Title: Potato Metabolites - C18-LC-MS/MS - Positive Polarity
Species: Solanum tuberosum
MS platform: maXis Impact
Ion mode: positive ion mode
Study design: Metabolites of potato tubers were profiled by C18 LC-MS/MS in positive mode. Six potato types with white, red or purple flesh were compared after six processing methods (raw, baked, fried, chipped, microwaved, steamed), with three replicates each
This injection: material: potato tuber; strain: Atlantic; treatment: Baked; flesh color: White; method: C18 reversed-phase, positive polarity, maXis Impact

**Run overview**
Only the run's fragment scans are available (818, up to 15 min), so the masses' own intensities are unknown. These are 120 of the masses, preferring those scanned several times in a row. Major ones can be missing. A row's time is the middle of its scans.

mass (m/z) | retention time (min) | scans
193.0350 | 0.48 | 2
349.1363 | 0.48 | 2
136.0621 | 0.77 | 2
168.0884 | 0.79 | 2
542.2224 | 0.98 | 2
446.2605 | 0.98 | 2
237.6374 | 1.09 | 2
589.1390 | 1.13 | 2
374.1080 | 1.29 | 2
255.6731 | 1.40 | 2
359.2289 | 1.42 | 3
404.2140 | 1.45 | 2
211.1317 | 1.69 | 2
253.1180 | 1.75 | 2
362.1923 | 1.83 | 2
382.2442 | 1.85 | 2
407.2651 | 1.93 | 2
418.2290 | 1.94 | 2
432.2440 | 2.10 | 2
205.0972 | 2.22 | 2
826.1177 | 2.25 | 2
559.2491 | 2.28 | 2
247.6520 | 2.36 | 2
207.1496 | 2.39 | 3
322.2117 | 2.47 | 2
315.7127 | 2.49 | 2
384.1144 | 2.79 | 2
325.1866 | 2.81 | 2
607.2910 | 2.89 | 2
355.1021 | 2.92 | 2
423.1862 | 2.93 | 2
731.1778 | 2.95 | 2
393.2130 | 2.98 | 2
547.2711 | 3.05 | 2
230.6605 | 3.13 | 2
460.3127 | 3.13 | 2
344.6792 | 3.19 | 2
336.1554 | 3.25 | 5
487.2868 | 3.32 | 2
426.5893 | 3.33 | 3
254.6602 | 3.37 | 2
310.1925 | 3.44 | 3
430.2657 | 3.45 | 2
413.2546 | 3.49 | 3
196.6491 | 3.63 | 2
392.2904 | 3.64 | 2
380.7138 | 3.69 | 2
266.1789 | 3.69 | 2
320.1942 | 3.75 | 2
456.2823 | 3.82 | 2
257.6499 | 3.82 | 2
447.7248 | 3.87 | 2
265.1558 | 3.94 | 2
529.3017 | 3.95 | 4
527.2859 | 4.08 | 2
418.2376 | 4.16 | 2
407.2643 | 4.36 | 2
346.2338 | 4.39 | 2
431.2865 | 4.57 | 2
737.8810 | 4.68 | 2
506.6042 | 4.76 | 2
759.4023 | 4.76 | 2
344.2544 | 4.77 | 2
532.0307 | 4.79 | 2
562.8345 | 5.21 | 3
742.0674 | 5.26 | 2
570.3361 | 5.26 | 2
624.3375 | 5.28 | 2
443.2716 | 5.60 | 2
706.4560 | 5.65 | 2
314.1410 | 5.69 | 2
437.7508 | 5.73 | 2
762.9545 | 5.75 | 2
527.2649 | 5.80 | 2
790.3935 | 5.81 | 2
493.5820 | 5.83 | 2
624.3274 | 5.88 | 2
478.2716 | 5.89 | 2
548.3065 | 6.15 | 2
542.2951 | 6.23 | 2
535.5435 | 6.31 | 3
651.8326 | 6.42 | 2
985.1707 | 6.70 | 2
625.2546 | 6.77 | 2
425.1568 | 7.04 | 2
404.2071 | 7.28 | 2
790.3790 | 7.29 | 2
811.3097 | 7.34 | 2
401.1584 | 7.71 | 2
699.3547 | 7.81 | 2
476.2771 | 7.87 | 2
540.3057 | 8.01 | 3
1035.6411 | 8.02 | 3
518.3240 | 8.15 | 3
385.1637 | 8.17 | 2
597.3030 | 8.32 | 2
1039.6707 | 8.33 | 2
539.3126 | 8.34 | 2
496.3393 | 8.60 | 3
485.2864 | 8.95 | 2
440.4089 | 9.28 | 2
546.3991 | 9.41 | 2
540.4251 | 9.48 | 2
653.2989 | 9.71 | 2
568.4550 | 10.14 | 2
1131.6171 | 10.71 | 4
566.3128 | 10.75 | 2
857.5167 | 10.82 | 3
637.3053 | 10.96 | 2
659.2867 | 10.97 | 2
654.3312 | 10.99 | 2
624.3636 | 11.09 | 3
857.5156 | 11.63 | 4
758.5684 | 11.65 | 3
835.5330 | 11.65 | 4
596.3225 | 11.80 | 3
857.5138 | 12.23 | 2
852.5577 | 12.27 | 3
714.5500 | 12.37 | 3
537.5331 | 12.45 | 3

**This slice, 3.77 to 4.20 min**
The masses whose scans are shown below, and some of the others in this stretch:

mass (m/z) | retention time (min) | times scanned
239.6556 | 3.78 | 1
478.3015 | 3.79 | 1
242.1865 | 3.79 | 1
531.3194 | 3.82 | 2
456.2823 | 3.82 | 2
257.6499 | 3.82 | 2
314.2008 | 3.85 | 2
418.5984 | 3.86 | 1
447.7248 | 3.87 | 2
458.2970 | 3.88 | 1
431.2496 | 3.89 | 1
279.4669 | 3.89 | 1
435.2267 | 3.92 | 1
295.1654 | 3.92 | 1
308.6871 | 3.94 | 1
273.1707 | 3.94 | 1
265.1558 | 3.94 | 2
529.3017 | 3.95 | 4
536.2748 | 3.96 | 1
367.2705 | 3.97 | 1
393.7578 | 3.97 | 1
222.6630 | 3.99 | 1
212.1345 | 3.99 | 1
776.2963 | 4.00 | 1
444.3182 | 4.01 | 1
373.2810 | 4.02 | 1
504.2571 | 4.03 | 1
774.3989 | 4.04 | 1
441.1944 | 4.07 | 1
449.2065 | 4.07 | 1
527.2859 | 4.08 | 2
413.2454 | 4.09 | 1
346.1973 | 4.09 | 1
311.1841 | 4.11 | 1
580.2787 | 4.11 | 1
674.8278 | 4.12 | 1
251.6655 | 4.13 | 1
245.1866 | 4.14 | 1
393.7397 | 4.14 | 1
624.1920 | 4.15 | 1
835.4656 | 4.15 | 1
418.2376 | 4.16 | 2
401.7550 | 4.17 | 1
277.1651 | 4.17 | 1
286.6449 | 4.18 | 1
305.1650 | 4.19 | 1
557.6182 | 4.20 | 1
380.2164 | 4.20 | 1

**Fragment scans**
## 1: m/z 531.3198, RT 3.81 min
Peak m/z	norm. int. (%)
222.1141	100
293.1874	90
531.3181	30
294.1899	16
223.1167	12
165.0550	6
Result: [M+H]+ of C28H42N4O6, probably Kukoamine A, O=C(CCc1ccc(O)c(O)c1)NCCCNCCCCNCCCNC(=O)CCc1ccc(O)c(O)c1.
Peak formulas, by exact mass:
165.0550: C9H9O3+ (*C(=O)CCc1ccc(O)c(O)c1)
222.1141: C15H14N2+•
293.1874: C16H25N2O3+ (*CCCCNCCCNC(=O)CCc1ccc(O)c(O)c1)
531.3181: precursor
Chance of each structure for C28H42N4O6 [M+H]+:
Kukoamine A, O=C(CCc1ccc(O)c(O)c1)NCCCNCCCCNCCCNC(=O)CCc1ccc(O)c(O)c1, p=0.80
Kukoamine B, NCCCN(CCCCNCCCNC(=O)CCc1ccc(O)c(O)c1)C(=O)CCc1ccc(O)c(O)c1, p=0.14
other, p=0.06

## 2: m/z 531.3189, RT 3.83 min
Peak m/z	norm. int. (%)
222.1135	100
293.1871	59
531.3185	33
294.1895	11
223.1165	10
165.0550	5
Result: [M+H]+ of C28H42N4O6, probably Kukoamine A, O=C(CCc1ccc(O)c(O)c1)NCCCNCCCCNCCCNC(=O)CCc1ccc(O)c(O)c1.
Peak formulas, by exact mass:
165.0550: C9H9O3+ (*C(=O)CCc1ccc(O)c(O)c1)
222.1135: C12H16NO3+ (*CCCNC(=O)CCc1ccc(O)c(O)c1)
293.1871: C16H25N2O3+ (*CCCCNCCCNC(=O)CCc1ccc(O)c(O)c1)
531.3185: precursor
Chance of each structure for C28H42N4O6 [M+H]+:
Kukoamine A, O=C(CCc1ccc(O)c(O)c1)NCCCNCCCCNCCCNC(=O)CCc1ccc(O)c(O)c1, p=0.80
Kukoamine B, NCCCN(CCCCNCCCNC(=O)CCc1ccc(O)c(O)c1)C(=O)CCc1ccc(O)c(O)c1, p=0.14
other, p=0.06

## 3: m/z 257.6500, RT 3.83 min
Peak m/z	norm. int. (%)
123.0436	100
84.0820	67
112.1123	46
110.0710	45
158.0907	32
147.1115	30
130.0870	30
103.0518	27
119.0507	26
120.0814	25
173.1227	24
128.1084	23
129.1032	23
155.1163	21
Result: Formula: undetermined. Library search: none.

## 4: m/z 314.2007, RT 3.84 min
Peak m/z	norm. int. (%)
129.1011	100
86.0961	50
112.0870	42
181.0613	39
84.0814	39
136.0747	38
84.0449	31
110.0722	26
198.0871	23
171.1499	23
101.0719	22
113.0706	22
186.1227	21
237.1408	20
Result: Low-mass fragments fit 171.1499 C9H19N2O+, 113.0706 C5H9N2O+, 101.0719 C4H9N2O+, 86.0961 C5H12N+, 84.0814 C5H10N+, 84.0449 C4H6NO+. Formula: undetermined. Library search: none.

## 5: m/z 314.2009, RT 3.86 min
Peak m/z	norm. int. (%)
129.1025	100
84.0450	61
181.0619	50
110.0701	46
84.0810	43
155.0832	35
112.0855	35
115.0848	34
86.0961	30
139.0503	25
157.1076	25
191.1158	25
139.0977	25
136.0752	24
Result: Low-mass fragments fit 86.0961 C5H12N+, 84.0810 C5H10N+, 84.0450 C4H6NO+. Formula: undetermined. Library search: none.

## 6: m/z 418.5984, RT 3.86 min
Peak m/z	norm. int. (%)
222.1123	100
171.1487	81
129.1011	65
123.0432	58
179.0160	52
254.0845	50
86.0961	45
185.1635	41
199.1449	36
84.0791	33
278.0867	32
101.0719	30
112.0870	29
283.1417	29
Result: Low-mass fragments fit 101.0719 C4H9N2O+, 86.0961 C5H12N+. Formula: undetermined. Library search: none.

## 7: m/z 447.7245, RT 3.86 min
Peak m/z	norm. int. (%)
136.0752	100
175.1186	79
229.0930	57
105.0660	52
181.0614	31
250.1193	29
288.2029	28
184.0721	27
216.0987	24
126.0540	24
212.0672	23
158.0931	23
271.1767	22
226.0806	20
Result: Formula: undetermined. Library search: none.

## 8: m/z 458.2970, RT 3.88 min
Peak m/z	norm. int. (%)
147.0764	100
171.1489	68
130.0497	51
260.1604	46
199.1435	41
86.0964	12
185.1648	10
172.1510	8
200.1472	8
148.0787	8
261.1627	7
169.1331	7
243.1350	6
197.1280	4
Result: Tentatively CCC(C)C(NC(=O)C(NC(=O)C(N)C(C)C)C(C)C)C(=O)NC(CCC(N)=O)C(=O)O or a related isomer (C21H39N5O6, [M+H]+).
Peak formulas, by exact mass:
86.0964: C5H12N+
130.0497: C5H8NO3+
147.0764: C5H11N2O3+
169.1331: C9H17N2O+
171.1489: C9H19N2O+
185.1648: C10H21N2O+
197.1280: C10H17N2O2+
199.1435: C10H19N2O2+
243.1350: C11H19N2O4+
260.1604: C11H22N3O4+

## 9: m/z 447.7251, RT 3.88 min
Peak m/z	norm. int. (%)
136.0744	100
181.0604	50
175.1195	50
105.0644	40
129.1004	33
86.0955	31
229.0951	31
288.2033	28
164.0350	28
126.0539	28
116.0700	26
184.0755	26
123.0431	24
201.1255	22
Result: Low-mass fragments fit 116.0700 C5H10NO2+, 86.0955 C5H12N+. Formula: undetermined. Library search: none.

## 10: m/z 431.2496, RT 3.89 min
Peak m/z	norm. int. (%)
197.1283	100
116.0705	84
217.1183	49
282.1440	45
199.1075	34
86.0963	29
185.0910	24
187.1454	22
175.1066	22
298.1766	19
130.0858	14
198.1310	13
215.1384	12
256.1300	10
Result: Ion C19H35N4O7+, likely [M+H]+ of C19H34N4O7; structure open.
Peak formulas, by exact mass:
86.0963: C5H12N+
116.0705: C5H10NO2+
130.0858: C6H12NO2+
175.1066: C7H15N2O3+
185.0910: C8H13N2O3+
187.1454: C9H19N2O2+
197.1283: C10H17N2O2+
199.1075: C9H15N2O3+
215.1384: C10H19N2O3+
217.1183: C9H17N2O4+
256.1300: C11H18N3O4+
282.1440: C13H20N3O4+
298.1766: C14H24N3O4+
Chance of each structure for C19H34N4O7 [M+H]+:
CC(C)CC(N)C(=O)NC(C(=O)NC(C(=O)N1CCCC1C(=O)O)C(C)O)C(C)O (in silico), p=0.07
CCC(C)C(N)C(=O)NC(C(=O)NC(C(=O)N1CCCC1C(=O)O)C(C)O)C(C)O (in silico), p=0.04
other, p=0.89

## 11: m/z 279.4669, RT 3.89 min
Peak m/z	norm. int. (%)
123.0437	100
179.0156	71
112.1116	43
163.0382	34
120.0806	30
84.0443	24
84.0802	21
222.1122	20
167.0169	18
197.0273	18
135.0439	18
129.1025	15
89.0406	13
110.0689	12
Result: Formula: undetermined. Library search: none.

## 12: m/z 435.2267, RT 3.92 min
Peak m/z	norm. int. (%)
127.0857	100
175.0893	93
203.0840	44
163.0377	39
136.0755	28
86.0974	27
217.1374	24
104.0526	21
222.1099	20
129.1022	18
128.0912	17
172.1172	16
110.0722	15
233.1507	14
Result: Ion C18H35N4O6S+, likely [M+H]+ of C18H34N4O6S; structure open. Class: Polypeptides.
Peak formulas, by exact mass:
86.0974: C5H12N+
104.0526: C4H10NS+
110.0722: C5H8N3+
127.0857: C6H11N2O+
136.0755: C8H10NO+
175.0893: C7H15N2OS+
217.1374: C10H21N2OS+
233.1507: C10H21N2O4+
Chance of each structure for C18H34N4O6S [M+H]+:
CSCCC(NC(=O)C(C)N)C(=O)NC(CC(C)C)C(=O)NC(C(=O)O)C(C)O (in silico), p=0.09
CCC(C)C(NC(=O)C(CCSC)NC(=O)C(C)N)C(=O)NC(C(=O)O)C(C)O (in silico), p=0.04
other, p=0.87

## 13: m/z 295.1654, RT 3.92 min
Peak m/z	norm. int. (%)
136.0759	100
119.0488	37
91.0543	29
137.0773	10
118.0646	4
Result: Formula C15H22N2O4, ion [M+H]+. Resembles H-Tyr-Leu-OH (CC(C)CC(NC(=O)C(N)Cc1ccc(O)cc1)C(=O)O) but not peak for peak; possibly an isomer. Alternative with the same formula: H-Tyr-Ile-OH (CCC(C)C(NC(=O)C(N)Cc1ccc(O)cc1)C(=O)O).
Peak formulas, by exact mass:
91.0543: C7H7+
119.0488: C8H7O+
136.0759: C8H10NO+

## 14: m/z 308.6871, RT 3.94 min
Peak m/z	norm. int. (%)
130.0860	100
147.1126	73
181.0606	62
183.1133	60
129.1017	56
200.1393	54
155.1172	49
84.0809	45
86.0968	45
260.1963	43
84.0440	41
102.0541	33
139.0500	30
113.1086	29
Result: Low-mass fragments fit 102.0541 C4H8NO2+, 86.0968 C5H12N+, 84.0809 C5H10N+, 84.0440 C4H6NO+. Formula: undetermined. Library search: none.

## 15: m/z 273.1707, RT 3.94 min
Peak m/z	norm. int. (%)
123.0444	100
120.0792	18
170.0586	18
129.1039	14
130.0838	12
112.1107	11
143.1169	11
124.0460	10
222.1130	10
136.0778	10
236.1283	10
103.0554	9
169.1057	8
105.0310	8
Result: Low-mass fragments fit 112.1107 C7H14N+. Formula: undetermined. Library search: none.

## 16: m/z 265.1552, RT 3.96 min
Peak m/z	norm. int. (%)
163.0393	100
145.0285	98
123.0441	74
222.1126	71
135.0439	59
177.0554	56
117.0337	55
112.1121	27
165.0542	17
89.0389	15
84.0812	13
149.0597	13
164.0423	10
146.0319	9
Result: Ion C14H21N2O3+, likely [M+H]+ of C14H20N2O3; structure open.
Peak formulas, by exact mass:
84.0812: C5H10N+
89.0389: C7H5+
112.1121: C7H14N+
117.0337: C8H5O+
123.0441: C7H7O2+
135.0439: C8H7O2+
145.0285: C9H5O2+
149.0597: C9H9O2+
163.0393: C9H7O3+
165.0542: C9H9O3+
177.0554: C10H9O3+
222.1126: C12H16NO3+
Chance of each structure for C14H20N2O3 [M+H]+:
N-(5-aminopentyl)-3-(3,4-dihydroxyphenyl)prop-2-enamide, NCCCCCNC(=O)C=Cc1ccc(O)c(O)c1 (in silico), p=0.15
other, p=0.85

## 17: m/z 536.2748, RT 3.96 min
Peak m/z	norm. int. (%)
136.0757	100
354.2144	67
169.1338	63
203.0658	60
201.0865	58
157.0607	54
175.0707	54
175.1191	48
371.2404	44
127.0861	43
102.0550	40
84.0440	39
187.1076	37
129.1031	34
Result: Low-mass fragments fit 102.0550 C4H8NO2+, 84.0440 C4H6NO+. Formula: undetermined. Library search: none.

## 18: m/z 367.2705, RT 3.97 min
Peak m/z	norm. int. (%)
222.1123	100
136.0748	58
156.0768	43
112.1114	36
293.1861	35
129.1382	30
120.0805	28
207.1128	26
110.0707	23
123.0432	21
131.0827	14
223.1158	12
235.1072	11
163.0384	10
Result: [M+H]+ of C19H34N4O3; best candidate, uncertain: NCCCNCCCCNCCCNC(=O)CCc1ccc(O)c(O)c1. A better scan would help confirm this.
Peak formulas, by exact mass:
110.0707: C5H8N3+
112.1114: C7H14N+
123.0432: C7H7O2+
129.1382: C7H17N2+
131.0827: C5H11N2O2+
136.0748: C8H10NO+
156.0768: C6H10N3O2+
163.0384: C9H7O3+
207.1128: C11H15N2O2+
222.1123: C12H16NO3+
293.1861: C16H25N2O3+
Chance of each structure for C19H34N4O3 [M+H]+:
NCCCNCCCCNCCCNC(=O)CCc1ccc(O)c(O)c1, p=0.68
NCCCNCCCCN(CCCN)C(=O)CCc1ccc(O)c(O)c1, p=0.04
other, p=0.28

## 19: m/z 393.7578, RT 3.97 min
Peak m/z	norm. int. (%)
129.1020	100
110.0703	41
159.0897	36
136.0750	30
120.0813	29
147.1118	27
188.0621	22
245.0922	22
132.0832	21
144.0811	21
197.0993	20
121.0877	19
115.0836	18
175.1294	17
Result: Low-mass fragments fit 147.1118 C6H15N2O2+, 144.0811 C10H10N+. Formula: undetermined. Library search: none.

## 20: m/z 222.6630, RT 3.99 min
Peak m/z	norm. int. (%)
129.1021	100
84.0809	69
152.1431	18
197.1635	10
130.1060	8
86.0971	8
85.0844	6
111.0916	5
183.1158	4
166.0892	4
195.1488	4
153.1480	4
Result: Formula: undetermined. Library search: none.

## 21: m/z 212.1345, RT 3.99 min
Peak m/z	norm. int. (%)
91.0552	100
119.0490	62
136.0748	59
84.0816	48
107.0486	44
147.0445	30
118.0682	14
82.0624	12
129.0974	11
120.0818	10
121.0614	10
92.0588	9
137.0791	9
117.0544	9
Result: Formula: undetermined. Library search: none.

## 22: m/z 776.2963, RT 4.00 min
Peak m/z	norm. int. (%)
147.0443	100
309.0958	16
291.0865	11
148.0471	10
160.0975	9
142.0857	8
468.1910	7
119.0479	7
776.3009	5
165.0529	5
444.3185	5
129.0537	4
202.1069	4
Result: The ion is C34H50NO19+. Class: Cinnamic acids and derivatives.
Peak formulas, by exact mass:
119.0479: C8H7O+
129.0537: C6H9O3+
142.0857: C7H12NO2+
147.0443: C9H7O2+
160.0975: C7H14NO3+
202.1069: C9H16NO4+
291.0865: C15H15O6+
309.0958: C15H17O7+
468.1910: C15H34NO15+
776.3009: precursor

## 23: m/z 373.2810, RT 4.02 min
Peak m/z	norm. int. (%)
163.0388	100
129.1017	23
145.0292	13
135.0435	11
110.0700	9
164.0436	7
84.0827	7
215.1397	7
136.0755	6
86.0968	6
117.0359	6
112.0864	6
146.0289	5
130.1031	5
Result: Tentatively Leu-Lys-Leu, CC(C)CC(N)C(=O)NC(CCCCN)C(=O)NC(CC(C)C)C(=O)O or a related isomer (C18H36N4O4, [M+H]+). A better scan would help confirm this.
Peak formulas, by exact mass:
86.0968: C5H12N+
110.0700: C5H8N3+
112.0864: C5H10N3+
135.0435: C8H7O2+
136.0755: C8H10NO+
145.0292: C9H5O2+
163.0388: C9H7O3+
215.1397: C10H19N2O3+

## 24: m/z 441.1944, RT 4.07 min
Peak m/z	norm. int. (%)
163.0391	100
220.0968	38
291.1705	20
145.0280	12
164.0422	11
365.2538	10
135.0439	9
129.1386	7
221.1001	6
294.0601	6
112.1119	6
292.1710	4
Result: Low-mass fragments fit 129.1386 C7H17N2+, 112.1119 C7H14N+. Formula: undetermined. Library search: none.

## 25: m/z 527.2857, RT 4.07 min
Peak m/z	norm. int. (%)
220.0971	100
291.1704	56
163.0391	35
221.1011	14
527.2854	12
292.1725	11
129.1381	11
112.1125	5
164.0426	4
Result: [M+H]+ of C28H38N4O6; best candidate, uncertain: O=C(C=Cc1ccc(O)c(O)c1)NCCCNCCCCNCCCNC(=O)C=Cc1ccc(O)c(O)c1.
Peak formulas, by exact mass:
112.1125: C7H14N+
129.1381: C7H17N2+
163.0391: C9H7O3+
220.0971: C12H14NO3+
291.1704: C16H23N2O3+
527.2854: precursor
Chance of each structure for C28H38N4O6 [M+H]+:
O=C(C=Cc1ccc(O)c(O)c1)NCCCNCCCCNCCCNC(=O)C=Cc1ccc(O)c(O)c1, p=0.64
NCCCNCCCCN(CCCNC(=O)C=Cc1ccc(O)c(O)c1)C(=O)C=Cc1ccc(O)c(O)c1, p=0.04
NCCCN(CCCCN(CCCN)C(=O)C=Cc1ccc(O)c(O)c1)C(=O)C=Cc1ccc(O)c(O)c1, p=0.04
other, p=0.28

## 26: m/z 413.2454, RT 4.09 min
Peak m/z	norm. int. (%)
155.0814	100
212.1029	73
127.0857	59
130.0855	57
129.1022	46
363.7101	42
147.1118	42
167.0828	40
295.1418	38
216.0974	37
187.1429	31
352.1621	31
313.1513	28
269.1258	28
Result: Low-mass fragments fit 147.1118 C6H15N2O2+. Formula: undetermined. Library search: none.

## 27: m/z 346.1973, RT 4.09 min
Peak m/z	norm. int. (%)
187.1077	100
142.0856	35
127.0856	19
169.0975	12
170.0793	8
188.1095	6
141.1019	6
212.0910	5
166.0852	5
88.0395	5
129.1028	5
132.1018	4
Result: Tentatively Asp-Val-Leu, CC(C)CC(NC(=O)C(NC(=O)C(N)CC(=O)O)C(C)C)C(=O)O or a related isomer (C15H27N3O6, [M+H]+).
Peak formulas, by exact mass:
88.0395: C3H6NO2+
127.0856: C6H11N2O+
132.1018: C6H14NO2+
141.1019: C7H13N2O+
142.0856: C7H12NO2+
166.0852: C9H12NO2+
169.0975: C8H13N2O2+
187.1077: C8H15N2O3+
212.0910: C10H14NO4+
Chance of each structure for C15H27N3O6 [M+H]+:
Asp-Val-Leu, CC(C)CC(NC(=O)C(NC(=O)C(N)CC(=O)O)C(C)C)C(=O)O, p=0.17
Asp-Val-Ile, CCC(C)C(NC(=O)C(NC(=O)C(N)CC(=O)O)C(C)C)C(=O)O, p=0.08
other, p=0.75

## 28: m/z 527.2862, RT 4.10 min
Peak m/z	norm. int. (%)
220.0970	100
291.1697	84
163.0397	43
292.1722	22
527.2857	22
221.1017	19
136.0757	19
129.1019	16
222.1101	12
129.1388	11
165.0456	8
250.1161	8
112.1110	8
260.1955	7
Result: [M+H]+ of C28H38N4O6; best candidate, uncertain: O=C(C=Cc1ccc(O)c(O)c1)NCCCNCCCCNCCCNC(=O)C=Cc1ccc(O)c(O)c1.
Peak formulas, by exact mass:
112.1110: C7H14N+
129.1388: C7H17N2+
136.0757: C8H10NO+
163.0397: C9H7O3+
220.0970: C12H14NO3+
260.1955: C12H26N3O3+
291.1697: C16H23N2O3+
527.2857: precursor
Chance of each structure for C28H38N4O6 [M+H]+:
O=C(C=Cc1ccc(O)c(O)c1)NCCCNCCCCNCCCNC(=O)C=Cc1ccc(O)c(O)c1, p=0.60
NCCCNCCCCN(CCCNC(=O)C=Cc1ccc(O)c(O)c1)C(=O)C=Cc1ccc(O)c(O)c1, p=0.04
NCCCN(CCCCN(CCCN)C(=O)C=Cc1ccc(O)c(O)c1)C(=O)C=Cc1ccc(O)c(O)c1, p=0.04
other, p=0.32

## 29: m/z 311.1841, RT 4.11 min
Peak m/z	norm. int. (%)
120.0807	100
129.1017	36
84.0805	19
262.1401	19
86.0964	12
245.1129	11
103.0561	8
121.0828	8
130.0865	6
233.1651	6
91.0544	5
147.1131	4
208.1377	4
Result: Low-mass fragments fit 86.0964 C5H12N+, 84.0805 C5H10N+. Formula: undetermined. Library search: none.

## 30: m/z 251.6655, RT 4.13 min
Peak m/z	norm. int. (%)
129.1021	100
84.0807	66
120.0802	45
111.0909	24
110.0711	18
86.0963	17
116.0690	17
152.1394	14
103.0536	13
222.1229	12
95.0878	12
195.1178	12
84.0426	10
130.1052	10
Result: Formula: undetermined. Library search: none.

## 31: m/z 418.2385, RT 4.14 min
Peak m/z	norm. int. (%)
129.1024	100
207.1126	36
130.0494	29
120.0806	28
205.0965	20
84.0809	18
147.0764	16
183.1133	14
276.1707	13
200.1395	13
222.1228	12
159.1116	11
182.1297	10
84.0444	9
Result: Low-mass fragments fit 130.0494 C5H8NO3+, 84.0809 C5H10N+, 84.0444 C4H6NO+. Formula: undetermined. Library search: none.

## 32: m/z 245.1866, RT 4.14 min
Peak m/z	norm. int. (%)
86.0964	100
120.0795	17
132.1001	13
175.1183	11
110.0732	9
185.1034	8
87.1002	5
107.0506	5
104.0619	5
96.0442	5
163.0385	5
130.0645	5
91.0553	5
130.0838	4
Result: Ion C12H25N2O3+, likely [M+H]+ of C12H24N2O3; structure open.
Peak formulas, by exact mass:
86.0964: C5H12N+
91.0553: C7H7+
96.0442: C5H6NO+
130.0645: C9H8N+

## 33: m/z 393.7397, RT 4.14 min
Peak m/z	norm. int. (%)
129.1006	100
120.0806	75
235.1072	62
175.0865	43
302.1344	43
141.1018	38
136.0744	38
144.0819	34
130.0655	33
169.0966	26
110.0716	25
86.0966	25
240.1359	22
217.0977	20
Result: Low-mass fragments fit 144.0819 C10H10N+, 130.0655 C9H8N+, 86.0966 C5H12N+. Formula: undetermined. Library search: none.

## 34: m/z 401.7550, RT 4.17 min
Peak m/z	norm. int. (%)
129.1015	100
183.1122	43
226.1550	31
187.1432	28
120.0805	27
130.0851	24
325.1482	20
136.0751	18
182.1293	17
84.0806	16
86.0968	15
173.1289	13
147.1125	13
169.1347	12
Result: Low-mass fragments fit 169.1347 C9H17N2O+, 86.0968 C5H12N+, 84.0806 C5H10N+. Formula: undetermined. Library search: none.

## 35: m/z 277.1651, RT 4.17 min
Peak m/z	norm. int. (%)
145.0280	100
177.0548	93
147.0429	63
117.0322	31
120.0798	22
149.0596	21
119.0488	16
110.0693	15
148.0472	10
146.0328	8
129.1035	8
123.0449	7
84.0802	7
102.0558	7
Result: Tentatively Coumaroyl agmatine, NC(N)=NCCCCNC(=O)C=Cc1ccc(O)cc1 or a related isomer (C14H20N4O2, [M+H]+).
Peak formulas, by exact mass:
84.0802: C5H10N+
102.0558: C4H8NO2+
119.0488: C8H7O+
123.0449: C7H7O2+
145.0280: C9H5O2+
149.0596: C9H9O2+
Chance of each structure for C14H20N4O2 [M+H]+:
Coumaroyl agmatine, NC(N)=NCCCCNC(=O)C=Cc1ccc(O)cc1, p=0.45
other, p=0.55

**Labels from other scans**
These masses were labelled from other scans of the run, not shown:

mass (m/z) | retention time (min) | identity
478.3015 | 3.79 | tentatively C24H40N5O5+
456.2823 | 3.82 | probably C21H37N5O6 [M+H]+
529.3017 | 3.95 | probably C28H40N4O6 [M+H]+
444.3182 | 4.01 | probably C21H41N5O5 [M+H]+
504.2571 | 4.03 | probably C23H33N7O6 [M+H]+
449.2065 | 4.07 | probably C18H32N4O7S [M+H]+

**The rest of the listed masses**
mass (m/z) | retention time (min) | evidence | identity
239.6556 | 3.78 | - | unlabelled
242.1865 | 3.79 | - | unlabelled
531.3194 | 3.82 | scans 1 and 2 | likely Kukoamine A, C28H42N4O6 [M+H]+
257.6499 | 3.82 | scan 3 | unlabelled
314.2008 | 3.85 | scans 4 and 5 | unlabelled
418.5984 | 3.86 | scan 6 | unlabelled
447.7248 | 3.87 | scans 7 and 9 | unlabelled
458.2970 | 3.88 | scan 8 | tentatively CCC(C)C(NC(=O)C(NC(=O)C(N)C(C)C)C(C)C)C(=O)NC(CCC(N)=O)C(=O)O or an isomer, C21H39N5O6 [M+H]+
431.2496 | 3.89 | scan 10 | probably C19H34N4O7 [M+H]+
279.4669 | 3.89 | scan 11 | unlabelled
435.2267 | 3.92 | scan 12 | probably C18H34N4O6S [M+H]+
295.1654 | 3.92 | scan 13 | tentatively H-Tyr-Leu-OH or an isomer, C15H22N2O4 [M+H]+
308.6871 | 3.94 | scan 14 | unlabelled
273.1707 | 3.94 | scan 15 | unlabelled
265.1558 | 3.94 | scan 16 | probably C14H20N2O3 [M+H]+
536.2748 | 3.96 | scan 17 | unlabelled
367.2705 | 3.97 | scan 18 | tentatively NCCCNCCCCNCCCNC(=O)CCc1ccc(O)c(O)c1, C19H34N4O3 [M+H]+
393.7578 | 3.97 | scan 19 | unlabelled
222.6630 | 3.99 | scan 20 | unlabelled
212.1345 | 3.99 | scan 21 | unlabelled
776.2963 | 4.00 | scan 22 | C34H50NO19+
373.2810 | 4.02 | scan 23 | tentatively Leu-Lys-Leu or an isomer, C18H36N4O4 [M+H]+
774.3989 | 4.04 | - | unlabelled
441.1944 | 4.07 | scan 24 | unlabelled
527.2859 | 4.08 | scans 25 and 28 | tentatively O=C(C=Cc1ccc(O)c(O)c1)NCCCNCCCCNCCCNC(=O)C=Cc1ccc(O)c(O)c1, C28H38N4O6 [M+H]+
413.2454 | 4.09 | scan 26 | unlabelled
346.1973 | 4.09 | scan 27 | tentatively Asp-Val-Leu or an isomer, C15H27N3O6 [M+H]+
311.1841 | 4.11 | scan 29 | unlabelled
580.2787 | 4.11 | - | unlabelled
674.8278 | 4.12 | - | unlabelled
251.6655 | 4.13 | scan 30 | unlabelled
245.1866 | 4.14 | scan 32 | probably C12H24N2O3 [M+H]+
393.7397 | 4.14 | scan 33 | unlabelled
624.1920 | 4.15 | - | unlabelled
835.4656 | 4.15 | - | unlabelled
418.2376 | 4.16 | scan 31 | unlabelled
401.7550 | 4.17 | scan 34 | unlabelled
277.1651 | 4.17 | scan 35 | tentatively Coumaroyl agmatine or an isomer, C14H20N4O2 [M+H]+
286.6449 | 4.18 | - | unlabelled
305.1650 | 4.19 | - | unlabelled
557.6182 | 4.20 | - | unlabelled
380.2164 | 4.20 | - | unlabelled